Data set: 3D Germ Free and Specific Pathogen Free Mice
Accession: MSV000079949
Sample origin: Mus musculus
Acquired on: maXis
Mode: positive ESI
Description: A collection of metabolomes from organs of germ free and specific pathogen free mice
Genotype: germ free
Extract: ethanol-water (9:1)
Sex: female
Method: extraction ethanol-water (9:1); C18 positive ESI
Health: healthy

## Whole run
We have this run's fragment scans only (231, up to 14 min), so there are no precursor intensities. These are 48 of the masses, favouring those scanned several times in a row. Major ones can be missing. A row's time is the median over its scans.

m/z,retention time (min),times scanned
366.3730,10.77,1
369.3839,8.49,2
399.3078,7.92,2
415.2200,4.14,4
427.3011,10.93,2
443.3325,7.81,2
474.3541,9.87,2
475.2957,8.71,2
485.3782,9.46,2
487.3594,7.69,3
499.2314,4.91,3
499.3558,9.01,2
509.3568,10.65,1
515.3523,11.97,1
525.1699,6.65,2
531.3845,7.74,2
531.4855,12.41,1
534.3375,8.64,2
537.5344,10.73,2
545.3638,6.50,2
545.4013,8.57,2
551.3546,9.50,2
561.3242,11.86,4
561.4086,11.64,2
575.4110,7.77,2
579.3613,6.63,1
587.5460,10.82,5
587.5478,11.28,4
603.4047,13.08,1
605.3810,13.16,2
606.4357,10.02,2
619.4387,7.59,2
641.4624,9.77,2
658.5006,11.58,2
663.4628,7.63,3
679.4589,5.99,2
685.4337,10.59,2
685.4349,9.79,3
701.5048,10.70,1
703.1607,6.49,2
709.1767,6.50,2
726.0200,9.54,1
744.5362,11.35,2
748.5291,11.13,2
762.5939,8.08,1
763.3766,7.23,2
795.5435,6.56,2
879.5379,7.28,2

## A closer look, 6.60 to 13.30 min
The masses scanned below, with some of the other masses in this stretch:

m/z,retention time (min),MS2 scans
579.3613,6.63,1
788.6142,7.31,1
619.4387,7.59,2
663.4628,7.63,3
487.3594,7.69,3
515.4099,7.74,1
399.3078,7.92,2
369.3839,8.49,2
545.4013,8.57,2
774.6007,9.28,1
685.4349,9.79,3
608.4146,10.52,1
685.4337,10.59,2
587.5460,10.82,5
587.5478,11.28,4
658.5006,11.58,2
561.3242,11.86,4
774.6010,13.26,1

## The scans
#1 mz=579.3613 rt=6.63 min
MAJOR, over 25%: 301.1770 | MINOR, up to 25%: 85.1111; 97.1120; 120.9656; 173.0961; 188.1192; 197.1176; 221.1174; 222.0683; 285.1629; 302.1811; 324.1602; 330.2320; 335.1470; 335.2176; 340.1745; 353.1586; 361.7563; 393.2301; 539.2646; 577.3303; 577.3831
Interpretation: Tentative composition C34H52NaO6+. This scan alone may not settle the call. (p = 0.70)

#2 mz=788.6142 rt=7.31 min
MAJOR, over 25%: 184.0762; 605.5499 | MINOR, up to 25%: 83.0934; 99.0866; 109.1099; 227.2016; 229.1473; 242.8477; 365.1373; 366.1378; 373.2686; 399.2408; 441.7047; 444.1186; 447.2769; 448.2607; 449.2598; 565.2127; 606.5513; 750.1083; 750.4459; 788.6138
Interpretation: Assigned ions: 605.5499 C39H73O4+, 184.0762 C12H10NO+. Probably PC 36:1, C44H86NO8P, as [M+H]+. (p = 0.74)

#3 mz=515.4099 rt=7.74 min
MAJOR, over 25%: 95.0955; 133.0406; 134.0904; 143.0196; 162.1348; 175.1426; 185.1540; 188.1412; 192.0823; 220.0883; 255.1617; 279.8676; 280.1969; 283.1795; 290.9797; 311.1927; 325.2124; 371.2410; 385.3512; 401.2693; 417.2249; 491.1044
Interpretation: Peaks explained: 401.2693 C25H37O4+, 185.1540 C11H21O2+. Tentative composition C33H55O4+. Much of the strong signal is not assigned to this ion.

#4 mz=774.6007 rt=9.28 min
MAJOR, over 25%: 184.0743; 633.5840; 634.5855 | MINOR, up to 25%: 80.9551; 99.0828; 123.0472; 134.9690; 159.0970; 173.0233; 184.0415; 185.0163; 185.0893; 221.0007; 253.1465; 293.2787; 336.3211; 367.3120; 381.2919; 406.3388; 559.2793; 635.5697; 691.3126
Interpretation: Peaks explained: 633.5840 C41H77O4+, 221.0007 C10H6O4P+, 184.0743 C5H15NO4P+. Composition C43H85NO8P+; not identified further. (p = 0.93) Class: Glycerophospholipids.

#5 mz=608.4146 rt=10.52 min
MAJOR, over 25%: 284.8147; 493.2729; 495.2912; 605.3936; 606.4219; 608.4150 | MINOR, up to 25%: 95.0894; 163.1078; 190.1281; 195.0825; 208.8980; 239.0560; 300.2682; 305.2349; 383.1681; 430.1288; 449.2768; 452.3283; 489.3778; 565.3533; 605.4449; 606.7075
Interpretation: Fragments: 489.3778 C27H53O7+, 383.1681 C19H27O8+, 300.2682 C21H34N+, 239.0560 C11H11O6+. Tentative composition C34H58NO8+.

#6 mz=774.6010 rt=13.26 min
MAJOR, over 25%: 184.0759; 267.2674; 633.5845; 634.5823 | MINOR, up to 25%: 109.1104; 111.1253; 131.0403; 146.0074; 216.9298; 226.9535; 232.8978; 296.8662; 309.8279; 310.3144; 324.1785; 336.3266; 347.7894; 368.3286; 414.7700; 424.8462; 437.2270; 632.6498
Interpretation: Precursor loses C2H8NO4P to 633.5845. Fragment formulas: 633.5845 C41H77O4+, 336.3266 C22H42NO+, 267.2674 C18H35O+, 184.0759 C12H10NO+. Composition C43H85NO8P+; not identified further.

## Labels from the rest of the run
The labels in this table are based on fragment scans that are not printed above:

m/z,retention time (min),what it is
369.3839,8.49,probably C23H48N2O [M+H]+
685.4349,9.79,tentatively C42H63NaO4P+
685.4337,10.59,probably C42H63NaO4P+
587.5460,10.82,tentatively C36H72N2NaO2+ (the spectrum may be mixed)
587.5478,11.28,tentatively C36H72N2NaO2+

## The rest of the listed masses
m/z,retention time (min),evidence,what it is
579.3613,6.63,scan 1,tentatively C34H52NaO6+
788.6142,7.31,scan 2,"likely PC 36:1, C44H86NO8P [M+H]+"
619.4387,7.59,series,"likely a PEG-type polymer or detergent, one of a series 44.026 Da apart in neutral mass"
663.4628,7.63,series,"likely a PEG-type polymer or detergent, one of a series 44.026 Da apart in neutral mass"
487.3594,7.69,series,"likely a PEG-type polymer or detergent, one of a series 44.026 Da apart in neutral mass"
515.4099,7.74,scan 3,tentatively C33H55O4+ (the spectrum may be mixed)
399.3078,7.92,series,"likely a PEG-type polymer or detergent, one of a series 44.026 Da apart in neutral mass"
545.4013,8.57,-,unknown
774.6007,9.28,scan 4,C43H85NO8P+
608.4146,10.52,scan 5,tentatively C34H58NO8+
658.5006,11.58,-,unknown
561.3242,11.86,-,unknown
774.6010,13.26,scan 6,probably C43H85NO8P+